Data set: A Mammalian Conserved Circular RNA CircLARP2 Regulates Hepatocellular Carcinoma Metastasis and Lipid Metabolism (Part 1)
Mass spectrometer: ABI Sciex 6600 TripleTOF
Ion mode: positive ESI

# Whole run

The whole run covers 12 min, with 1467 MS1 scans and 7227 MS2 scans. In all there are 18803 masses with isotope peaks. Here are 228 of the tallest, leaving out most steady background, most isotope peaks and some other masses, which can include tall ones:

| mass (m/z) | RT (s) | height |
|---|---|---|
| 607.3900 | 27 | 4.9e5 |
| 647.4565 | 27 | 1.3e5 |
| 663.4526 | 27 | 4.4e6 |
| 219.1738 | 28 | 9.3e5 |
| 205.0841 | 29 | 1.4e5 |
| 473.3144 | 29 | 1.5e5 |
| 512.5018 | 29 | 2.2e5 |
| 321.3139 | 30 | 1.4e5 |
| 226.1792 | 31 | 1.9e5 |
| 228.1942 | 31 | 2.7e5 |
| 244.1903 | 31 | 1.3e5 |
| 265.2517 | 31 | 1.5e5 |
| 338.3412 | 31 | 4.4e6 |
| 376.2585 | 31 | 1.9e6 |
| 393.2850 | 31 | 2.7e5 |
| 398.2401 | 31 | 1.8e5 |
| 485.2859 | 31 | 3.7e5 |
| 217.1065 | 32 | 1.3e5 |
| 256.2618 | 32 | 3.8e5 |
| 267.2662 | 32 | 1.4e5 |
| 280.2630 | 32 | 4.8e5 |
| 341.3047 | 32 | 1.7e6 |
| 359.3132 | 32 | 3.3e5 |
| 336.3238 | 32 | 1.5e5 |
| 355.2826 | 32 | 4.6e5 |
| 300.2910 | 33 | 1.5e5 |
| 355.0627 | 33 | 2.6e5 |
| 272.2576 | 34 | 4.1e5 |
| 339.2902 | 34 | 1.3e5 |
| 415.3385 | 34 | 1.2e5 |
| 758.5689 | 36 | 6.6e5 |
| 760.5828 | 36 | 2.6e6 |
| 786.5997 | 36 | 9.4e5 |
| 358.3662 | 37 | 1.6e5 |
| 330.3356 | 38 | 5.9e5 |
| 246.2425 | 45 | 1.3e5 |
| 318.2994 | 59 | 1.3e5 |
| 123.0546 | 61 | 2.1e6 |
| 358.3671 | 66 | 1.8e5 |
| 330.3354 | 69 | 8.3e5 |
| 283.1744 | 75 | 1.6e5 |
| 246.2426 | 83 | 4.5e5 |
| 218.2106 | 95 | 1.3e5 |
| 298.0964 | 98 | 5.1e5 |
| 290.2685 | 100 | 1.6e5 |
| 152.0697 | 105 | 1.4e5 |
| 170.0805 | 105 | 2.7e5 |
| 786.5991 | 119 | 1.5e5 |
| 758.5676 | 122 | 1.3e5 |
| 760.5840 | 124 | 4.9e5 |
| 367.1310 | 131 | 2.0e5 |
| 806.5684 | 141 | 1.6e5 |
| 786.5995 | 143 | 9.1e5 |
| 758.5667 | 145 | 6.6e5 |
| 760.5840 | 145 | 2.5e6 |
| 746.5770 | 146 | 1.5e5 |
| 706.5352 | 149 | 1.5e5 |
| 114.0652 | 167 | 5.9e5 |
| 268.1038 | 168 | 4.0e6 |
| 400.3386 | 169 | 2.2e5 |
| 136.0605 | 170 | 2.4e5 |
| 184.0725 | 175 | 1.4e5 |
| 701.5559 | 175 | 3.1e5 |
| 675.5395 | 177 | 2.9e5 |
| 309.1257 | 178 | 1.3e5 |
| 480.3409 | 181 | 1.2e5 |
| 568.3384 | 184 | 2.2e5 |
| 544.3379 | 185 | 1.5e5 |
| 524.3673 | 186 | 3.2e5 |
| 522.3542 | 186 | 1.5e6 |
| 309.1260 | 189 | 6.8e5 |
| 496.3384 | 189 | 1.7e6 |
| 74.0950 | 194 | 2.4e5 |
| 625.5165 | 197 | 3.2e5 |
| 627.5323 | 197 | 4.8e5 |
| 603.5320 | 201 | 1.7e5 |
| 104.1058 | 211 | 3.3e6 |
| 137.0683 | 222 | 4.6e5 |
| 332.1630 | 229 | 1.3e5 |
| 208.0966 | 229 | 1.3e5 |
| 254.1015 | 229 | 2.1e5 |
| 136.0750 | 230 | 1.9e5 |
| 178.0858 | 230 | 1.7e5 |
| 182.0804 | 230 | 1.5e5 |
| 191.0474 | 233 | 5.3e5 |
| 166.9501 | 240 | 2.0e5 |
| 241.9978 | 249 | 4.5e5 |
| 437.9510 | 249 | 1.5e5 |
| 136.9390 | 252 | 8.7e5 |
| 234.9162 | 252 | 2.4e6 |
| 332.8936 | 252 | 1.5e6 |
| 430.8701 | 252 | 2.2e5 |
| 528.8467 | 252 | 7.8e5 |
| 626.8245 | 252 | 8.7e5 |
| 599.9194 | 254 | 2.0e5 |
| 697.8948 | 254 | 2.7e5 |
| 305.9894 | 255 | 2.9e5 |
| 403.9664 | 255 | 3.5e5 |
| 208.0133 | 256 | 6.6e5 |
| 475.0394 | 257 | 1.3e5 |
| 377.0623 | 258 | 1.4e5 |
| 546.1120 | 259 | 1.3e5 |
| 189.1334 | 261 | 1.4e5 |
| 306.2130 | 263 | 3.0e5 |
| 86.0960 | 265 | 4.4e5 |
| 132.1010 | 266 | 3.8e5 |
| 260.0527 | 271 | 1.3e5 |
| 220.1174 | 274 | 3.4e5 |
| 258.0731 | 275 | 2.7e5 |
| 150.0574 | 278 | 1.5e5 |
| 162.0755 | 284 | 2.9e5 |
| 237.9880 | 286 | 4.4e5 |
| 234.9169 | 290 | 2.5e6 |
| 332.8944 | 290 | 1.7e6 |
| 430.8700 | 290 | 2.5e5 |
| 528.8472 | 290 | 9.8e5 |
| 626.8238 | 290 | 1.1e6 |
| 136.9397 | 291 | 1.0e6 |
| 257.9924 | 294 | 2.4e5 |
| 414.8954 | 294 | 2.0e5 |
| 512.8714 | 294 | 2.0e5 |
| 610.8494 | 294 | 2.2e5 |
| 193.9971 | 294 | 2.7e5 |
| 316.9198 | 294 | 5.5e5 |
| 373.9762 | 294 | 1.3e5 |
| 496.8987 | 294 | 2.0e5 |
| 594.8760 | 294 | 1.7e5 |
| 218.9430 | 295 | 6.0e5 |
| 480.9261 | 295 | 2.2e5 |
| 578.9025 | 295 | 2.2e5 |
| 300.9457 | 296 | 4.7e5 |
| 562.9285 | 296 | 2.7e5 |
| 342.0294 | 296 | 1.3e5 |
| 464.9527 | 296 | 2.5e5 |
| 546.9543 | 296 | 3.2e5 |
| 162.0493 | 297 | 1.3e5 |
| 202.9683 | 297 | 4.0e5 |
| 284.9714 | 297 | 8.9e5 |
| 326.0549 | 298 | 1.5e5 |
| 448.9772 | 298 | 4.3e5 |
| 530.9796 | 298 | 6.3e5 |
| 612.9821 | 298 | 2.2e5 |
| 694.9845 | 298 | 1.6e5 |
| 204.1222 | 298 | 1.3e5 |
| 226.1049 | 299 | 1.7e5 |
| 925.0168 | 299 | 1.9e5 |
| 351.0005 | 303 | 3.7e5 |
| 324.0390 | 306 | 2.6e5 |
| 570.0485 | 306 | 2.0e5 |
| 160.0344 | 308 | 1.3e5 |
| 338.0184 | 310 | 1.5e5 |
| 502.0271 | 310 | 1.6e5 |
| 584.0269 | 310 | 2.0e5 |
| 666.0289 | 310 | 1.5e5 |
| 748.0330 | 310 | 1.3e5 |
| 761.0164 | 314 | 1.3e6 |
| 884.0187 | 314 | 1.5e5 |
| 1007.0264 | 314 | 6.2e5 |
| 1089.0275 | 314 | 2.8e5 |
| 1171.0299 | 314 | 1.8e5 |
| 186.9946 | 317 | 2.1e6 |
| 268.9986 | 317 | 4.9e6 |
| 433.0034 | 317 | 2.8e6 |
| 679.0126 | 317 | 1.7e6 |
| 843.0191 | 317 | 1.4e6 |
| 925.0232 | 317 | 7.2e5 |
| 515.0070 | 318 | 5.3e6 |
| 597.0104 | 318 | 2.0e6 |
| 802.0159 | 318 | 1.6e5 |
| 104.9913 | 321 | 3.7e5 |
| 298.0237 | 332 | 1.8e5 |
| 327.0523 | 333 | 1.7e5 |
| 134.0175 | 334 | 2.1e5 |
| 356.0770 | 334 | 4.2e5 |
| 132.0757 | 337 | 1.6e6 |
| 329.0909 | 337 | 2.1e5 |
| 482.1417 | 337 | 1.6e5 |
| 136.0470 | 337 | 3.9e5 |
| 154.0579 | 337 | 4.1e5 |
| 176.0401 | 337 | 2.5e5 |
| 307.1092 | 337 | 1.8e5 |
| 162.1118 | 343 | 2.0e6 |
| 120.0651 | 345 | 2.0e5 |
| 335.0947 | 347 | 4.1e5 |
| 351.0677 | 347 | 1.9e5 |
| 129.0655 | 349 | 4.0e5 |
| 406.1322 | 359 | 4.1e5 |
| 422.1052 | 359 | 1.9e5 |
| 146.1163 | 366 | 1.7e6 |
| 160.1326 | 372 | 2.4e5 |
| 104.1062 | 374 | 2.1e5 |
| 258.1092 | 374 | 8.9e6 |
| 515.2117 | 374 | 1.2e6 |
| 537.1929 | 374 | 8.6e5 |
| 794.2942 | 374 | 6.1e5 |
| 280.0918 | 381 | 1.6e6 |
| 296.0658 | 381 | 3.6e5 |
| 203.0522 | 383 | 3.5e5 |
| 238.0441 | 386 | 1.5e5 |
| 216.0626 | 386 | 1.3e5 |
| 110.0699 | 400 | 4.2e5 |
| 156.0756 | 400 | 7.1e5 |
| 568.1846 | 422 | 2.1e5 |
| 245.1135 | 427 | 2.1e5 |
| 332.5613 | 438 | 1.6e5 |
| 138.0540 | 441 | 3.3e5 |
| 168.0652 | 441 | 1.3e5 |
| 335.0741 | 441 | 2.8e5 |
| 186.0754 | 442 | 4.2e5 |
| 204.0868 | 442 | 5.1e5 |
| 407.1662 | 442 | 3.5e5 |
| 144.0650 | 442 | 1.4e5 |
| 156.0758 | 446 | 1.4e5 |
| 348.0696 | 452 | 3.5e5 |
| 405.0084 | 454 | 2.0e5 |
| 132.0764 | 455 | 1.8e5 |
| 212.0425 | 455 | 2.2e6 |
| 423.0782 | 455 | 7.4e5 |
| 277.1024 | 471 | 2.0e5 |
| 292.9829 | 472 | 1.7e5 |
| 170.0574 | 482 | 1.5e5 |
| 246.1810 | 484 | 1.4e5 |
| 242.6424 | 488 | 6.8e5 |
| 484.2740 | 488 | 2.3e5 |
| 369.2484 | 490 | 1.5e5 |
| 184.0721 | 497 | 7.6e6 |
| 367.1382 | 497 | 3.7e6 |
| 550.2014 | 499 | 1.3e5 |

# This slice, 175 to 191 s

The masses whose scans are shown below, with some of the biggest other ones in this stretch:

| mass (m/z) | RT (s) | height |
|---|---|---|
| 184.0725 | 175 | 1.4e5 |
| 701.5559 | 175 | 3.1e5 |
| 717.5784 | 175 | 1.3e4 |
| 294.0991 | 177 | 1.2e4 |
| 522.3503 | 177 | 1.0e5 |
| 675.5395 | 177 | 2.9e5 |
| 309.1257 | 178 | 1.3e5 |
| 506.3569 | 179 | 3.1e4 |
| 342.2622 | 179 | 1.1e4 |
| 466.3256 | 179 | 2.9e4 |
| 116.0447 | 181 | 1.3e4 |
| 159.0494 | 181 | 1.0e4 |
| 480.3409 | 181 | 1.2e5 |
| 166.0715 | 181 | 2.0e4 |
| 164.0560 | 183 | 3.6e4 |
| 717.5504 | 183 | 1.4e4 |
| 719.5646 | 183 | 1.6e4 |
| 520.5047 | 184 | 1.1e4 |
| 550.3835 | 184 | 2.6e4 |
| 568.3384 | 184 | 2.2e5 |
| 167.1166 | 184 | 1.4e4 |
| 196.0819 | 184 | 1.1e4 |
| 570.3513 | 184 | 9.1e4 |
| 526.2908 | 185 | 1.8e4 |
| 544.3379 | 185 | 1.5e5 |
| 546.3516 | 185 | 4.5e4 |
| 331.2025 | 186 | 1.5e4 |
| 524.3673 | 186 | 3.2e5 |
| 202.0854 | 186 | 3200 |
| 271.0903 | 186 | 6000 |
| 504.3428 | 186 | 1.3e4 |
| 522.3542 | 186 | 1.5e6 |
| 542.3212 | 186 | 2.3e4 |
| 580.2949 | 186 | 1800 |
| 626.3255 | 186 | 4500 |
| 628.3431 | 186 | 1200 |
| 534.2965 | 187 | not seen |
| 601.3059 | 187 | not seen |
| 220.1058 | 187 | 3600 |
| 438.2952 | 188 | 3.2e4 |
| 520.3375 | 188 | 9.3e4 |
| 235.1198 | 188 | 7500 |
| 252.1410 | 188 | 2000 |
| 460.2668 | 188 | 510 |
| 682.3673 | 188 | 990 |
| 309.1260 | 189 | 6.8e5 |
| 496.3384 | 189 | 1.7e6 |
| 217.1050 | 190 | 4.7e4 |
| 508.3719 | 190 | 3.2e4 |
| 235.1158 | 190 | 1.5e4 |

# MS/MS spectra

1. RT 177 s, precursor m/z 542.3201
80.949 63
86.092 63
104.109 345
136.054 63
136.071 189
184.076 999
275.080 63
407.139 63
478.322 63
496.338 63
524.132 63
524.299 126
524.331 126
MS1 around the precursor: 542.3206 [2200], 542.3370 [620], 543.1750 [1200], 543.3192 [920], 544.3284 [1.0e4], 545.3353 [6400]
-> Probably LPC 20:5, C28H48NO7P, as [M+H]+. This scan alone may not settle the call. Confidence 0.77.
Peak assignments: 184.076 = C12H10NO+

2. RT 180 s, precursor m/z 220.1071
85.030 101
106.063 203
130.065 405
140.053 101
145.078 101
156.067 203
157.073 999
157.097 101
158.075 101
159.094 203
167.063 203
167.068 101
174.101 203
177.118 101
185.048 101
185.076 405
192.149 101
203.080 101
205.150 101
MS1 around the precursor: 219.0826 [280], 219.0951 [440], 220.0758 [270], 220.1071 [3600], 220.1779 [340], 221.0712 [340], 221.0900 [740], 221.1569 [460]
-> Ion formula probably C11H14N3O2+. This spectrum alone may not be enough to confirm it. Much of the strong signal is not assigned to this ion.

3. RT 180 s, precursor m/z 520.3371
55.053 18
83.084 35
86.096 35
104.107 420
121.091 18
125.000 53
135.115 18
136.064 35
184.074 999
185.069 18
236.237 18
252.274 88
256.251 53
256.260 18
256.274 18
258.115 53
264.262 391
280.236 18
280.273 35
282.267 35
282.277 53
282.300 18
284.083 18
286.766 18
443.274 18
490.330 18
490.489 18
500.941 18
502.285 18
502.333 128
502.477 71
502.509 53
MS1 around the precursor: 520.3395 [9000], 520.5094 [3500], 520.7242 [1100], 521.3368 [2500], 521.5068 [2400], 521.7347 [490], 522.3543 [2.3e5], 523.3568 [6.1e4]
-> Fragments are those of a lysophosphatidylcholine. Mass fits LPC 18:2, C26H50NO7P, as [M+H]+.
Peak assignments: 282.277 = C18H36NO+; 125.000 = C2H6O4P+; 104.107 = C5H14NO+

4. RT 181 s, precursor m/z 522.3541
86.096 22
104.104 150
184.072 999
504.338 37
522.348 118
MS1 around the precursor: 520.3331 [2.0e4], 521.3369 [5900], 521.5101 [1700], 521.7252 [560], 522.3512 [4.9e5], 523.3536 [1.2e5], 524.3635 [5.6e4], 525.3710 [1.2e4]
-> Ion formula C26H53NO7P+; adduct and structure open. Confidence 1.00. Class: Glycerophospholipids.
Peak assignments: 184.072 = C5H15NO4P+

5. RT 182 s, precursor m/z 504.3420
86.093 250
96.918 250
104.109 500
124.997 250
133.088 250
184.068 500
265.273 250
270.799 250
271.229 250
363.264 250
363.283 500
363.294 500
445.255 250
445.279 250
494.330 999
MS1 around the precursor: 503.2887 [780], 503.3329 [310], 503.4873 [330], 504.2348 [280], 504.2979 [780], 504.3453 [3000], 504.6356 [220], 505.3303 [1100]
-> Ion formula probably C26H51NO6P+.

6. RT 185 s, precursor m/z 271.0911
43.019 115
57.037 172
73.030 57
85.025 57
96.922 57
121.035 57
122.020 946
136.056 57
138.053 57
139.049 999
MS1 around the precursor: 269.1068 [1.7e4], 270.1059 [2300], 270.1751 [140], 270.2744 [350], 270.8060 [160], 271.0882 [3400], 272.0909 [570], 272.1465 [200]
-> Ion C11H15N2O6+, likely [M+H]+ of C11H14N2O6; structure open. Confidence 0.81.
Peak assignments: 139.049 = C6H7N2O2+

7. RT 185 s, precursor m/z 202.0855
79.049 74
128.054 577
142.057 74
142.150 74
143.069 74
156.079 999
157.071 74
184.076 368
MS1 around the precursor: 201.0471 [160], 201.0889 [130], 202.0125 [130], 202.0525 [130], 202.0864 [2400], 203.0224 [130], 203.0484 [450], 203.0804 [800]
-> Neutral losses: H2O to 184.076, CH2O2 to 156.079.

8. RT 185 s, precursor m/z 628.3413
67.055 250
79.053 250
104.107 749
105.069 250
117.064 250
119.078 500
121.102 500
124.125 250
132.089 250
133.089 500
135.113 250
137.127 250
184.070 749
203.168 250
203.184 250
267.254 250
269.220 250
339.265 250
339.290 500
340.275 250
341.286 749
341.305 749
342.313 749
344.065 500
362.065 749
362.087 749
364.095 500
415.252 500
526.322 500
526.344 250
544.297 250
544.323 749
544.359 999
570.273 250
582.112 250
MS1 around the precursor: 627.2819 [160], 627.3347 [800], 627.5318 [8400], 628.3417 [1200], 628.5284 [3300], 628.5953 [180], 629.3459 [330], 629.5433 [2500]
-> Low-mass fragments fit 121.102 C9H13+, 104.107 C5H14NO+, 67.055 C5H7+. The spectrum may be mixed.

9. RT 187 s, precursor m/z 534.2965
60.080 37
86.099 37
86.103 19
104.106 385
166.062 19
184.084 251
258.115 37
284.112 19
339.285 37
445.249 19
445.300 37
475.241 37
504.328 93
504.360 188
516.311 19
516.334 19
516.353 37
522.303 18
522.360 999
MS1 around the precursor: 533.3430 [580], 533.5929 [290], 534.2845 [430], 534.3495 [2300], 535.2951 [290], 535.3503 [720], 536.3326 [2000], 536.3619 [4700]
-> Ion formula probably C24H50KNO7P+. Another ion of the same compound would help confirm this. Much of the strong signal is not assigned to this ion.

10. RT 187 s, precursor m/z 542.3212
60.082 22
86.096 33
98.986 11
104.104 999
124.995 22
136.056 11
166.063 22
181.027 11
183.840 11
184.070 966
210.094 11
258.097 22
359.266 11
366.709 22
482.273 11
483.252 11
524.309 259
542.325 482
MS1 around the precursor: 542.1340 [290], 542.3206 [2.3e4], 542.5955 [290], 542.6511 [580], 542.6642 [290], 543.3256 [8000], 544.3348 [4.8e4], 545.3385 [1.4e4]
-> Appears at about the same time as scan 3, and the two masses fit one molecule, C26H50NO7P, as [M+H]+ there and [M+Na]+ here. The ion is then C26H50NNaO7P+.
Peak assignments: 542.325 = C26H50NNaO7P+ (precursor); 524.309 = C26H48NNaO6P+ (loss of H2O)

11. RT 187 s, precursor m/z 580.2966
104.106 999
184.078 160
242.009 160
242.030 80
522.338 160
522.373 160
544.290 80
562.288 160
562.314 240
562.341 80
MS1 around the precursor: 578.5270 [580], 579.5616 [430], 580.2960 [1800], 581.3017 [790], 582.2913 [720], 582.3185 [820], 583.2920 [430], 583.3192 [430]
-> Neutral losses: H2O to 562.288. Low-mass fragments fit 104.106 C5H14NO+. Formula candidates: C27H50NO8S2+ 0.17.

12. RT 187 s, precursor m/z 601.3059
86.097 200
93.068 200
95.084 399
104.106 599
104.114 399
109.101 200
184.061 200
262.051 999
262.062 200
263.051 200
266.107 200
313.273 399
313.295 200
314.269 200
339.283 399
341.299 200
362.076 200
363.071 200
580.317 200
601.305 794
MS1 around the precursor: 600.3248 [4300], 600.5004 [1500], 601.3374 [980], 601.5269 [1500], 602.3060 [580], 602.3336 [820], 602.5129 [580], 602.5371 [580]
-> Low-mass fragments fit 109.101 C8H13+, 104.106 C5H14NO+, 86.097 C5H12N+.

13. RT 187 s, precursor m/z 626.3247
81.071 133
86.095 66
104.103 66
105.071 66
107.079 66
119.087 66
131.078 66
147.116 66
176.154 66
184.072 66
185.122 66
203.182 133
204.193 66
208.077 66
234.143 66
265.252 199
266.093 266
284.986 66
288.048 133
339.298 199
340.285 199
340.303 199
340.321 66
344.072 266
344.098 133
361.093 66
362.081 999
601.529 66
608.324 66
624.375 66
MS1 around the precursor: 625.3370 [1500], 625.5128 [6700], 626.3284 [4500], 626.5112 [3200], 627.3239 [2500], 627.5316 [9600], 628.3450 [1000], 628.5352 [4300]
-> Ion C26H52N5O8S2+, likely [2M+NH4]+ of C13H24N2O4S; structure open. Confidence 0.82. Class: Carboxylic acids and derivatives. Another ion of the same compound would help confirm this.
Peak assignments: 362.081 = C8H20N5O7S2+; 361.093 = C15H21O8S+; 340.321 = C21H42NO2+; 340.303 = C21H42NS+; 340.285 = C20H38NO3+; 339.298 = C20H39N2O2+; 265.252 = C18H33O+; 208.077 = C14H10NO+; 203.182 = C12H27S+; 147.116 = C11H15+; 119.087 = C6H15S+; 81.071 = C6H9+

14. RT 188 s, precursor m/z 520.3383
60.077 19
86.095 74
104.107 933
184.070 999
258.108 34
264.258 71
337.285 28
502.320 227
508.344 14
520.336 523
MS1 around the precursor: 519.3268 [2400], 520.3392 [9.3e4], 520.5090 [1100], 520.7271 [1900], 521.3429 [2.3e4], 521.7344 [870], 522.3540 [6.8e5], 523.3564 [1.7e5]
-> LPC 18:2, C26H50NO7P, [M+H]+ (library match). Belongs to lysophosphatidylcholine.
Peak assignments: 520.336 = C26H51NO7P+ (precursor); 258.108 = C8H21NO6P+; 104.107 = C5H14NO+

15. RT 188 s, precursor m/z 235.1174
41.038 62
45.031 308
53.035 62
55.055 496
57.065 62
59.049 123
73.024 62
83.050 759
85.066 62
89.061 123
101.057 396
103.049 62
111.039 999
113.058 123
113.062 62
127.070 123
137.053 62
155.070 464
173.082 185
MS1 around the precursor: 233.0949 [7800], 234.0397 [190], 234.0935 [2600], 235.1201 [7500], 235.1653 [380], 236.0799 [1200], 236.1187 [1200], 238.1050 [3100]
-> Ion C10H19O6+, likely [M+H]+ of C10H18O6; structure open. Much of the strong signal is not assigned to this ion.

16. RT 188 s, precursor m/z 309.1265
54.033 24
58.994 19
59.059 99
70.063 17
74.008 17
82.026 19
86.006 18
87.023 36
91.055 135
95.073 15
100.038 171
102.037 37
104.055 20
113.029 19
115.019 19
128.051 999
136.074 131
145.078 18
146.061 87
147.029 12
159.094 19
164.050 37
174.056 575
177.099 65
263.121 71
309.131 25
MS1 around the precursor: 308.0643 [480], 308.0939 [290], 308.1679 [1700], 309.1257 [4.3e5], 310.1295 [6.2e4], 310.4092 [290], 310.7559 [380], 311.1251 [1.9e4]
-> Low-mass fragments fit 91.055 C7H7+, 59.059 C2H7N2+.

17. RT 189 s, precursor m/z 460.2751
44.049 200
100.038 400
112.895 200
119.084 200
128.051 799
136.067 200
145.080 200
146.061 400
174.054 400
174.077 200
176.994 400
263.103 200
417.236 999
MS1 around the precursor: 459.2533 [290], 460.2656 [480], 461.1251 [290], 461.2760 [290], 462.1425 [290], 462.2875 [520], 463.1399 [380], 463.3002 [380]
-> Ion formula probably C21H44NNaO6P+. Another ion of the same compound would help confirm this.

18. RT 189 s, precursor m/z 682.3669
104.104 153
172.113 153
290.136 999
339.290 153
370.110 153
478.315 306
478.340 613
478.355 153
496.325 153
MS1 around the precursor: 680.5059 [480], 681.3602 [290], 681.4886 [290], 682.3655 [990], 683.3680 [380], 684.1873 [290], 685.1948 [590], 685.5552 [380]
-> Level 4: C39H45F2N7O2 | [M+H]+.
Peak assignments: 496.325 = C29H40F2N5+; 478.315 = C28H40N5O2+; 172.113 = C9H15FNO+

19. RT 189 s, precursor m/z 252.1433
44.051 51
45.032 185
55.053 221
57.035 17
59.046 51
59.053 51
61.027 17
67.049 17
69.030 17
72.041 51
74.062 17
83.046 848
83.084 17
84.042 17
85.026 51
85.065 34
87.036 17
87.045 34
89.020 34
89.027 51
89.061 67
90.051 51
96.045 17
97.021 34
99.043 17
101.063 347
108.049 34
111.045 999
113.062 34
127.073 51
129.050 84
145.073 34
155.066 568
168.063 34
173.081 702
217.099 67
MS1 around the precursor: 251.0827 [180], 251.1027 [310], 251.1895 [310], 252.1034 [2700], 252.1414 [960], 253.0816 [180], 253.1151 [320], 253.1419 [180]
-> Ion formula C10H22NO6+; adduct and structure open. Another ion of the same compound would help confirm this. The spectrum may be mixed.

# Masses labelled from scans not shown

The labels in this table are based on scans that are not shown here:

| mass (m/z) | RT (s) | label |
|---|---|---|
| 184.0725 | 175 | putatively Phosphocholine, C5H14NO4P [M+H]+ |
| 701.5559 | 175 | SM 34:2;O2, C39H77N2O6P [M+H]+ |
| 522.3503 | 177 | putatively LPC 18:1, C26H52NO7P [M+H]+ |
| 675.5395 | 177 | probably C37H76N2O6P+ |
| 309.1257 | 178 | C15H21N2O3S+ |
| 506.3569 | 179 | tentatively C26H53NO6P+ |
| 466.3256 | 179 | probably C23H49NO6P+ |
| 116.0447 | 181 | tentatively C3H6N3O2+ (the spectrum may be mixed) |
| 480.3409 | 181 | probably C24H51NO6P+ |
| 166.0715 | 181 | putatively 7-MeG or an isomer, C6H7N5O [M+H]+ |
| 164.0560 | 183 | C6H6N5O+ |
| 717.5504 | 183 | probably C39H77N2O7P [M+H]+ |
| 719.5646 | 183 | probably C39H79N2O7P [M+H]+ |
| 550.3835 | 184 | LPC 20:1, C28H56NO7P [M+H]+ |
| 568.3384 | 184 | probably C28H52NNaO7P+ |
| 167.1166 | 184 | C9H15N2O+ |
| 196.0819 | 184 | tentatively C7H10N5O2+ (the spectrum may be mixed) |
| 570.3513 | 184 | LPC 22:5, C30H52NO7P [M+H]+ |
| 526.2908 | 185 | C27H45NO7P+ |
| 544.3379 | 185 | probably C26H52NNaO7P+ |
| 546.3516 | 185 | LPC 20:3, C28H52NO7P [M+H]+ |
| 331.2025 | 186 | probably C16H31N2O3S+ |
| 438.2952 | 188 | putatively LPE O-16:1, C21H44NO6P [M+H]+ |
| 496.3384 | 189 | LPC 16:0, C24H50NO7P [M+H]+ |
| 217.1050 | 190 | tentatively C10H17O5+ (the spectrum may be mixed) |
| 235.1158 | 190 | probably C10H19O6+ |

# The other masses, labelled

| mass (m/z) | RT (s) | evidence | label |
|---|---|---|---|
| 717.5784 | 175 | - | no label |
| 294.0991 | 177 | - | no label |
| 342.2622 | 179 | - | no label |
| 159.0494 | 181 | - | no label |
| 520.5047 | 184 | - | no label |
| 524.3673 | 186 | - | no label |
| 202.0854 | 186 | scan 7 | no label |
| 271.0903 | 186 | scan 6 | probably C11H14N2O6 [M+H]+ |
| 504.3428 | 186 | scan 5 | tentatively C26H51NO6P+ |
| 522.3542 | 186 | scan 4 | C26H53NO7P+ |
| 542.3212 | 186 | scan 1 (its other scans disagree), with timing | likely LPC 20:5, C28H48NO7P [M+H]+, though it may just be [M+Na]+ of the molecule that gives 520.3375 (LPC 18:2) |
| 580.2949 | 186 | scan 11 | no label |
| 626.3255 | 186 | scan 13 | probably C13H24N2O4S [2M+NH4]+ |
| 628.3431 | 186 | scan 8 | no label |
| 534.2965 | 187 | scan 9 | tentatively C24H50KNO7P+ (the spectrum may be mixed) (not in the survey scan, so doubtful) |
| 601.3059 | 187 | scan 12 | no label |
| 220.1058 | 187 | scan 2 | tentatively C11H14N3O2+ (the spectrum may be mixed) |
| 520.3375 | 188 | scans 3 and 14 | LPC 18:2, C26H50NO7P [M+H]+ |
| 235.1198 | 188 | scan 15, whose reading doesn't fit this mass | no label |
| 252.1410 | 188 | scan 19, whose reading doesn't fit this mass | no label |
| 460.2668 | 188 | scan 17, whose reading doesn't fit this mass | no label |
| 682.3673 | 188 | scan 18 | probably C39H45F2N7O2 [M+H]+ |
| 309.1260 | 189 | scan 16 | no label |
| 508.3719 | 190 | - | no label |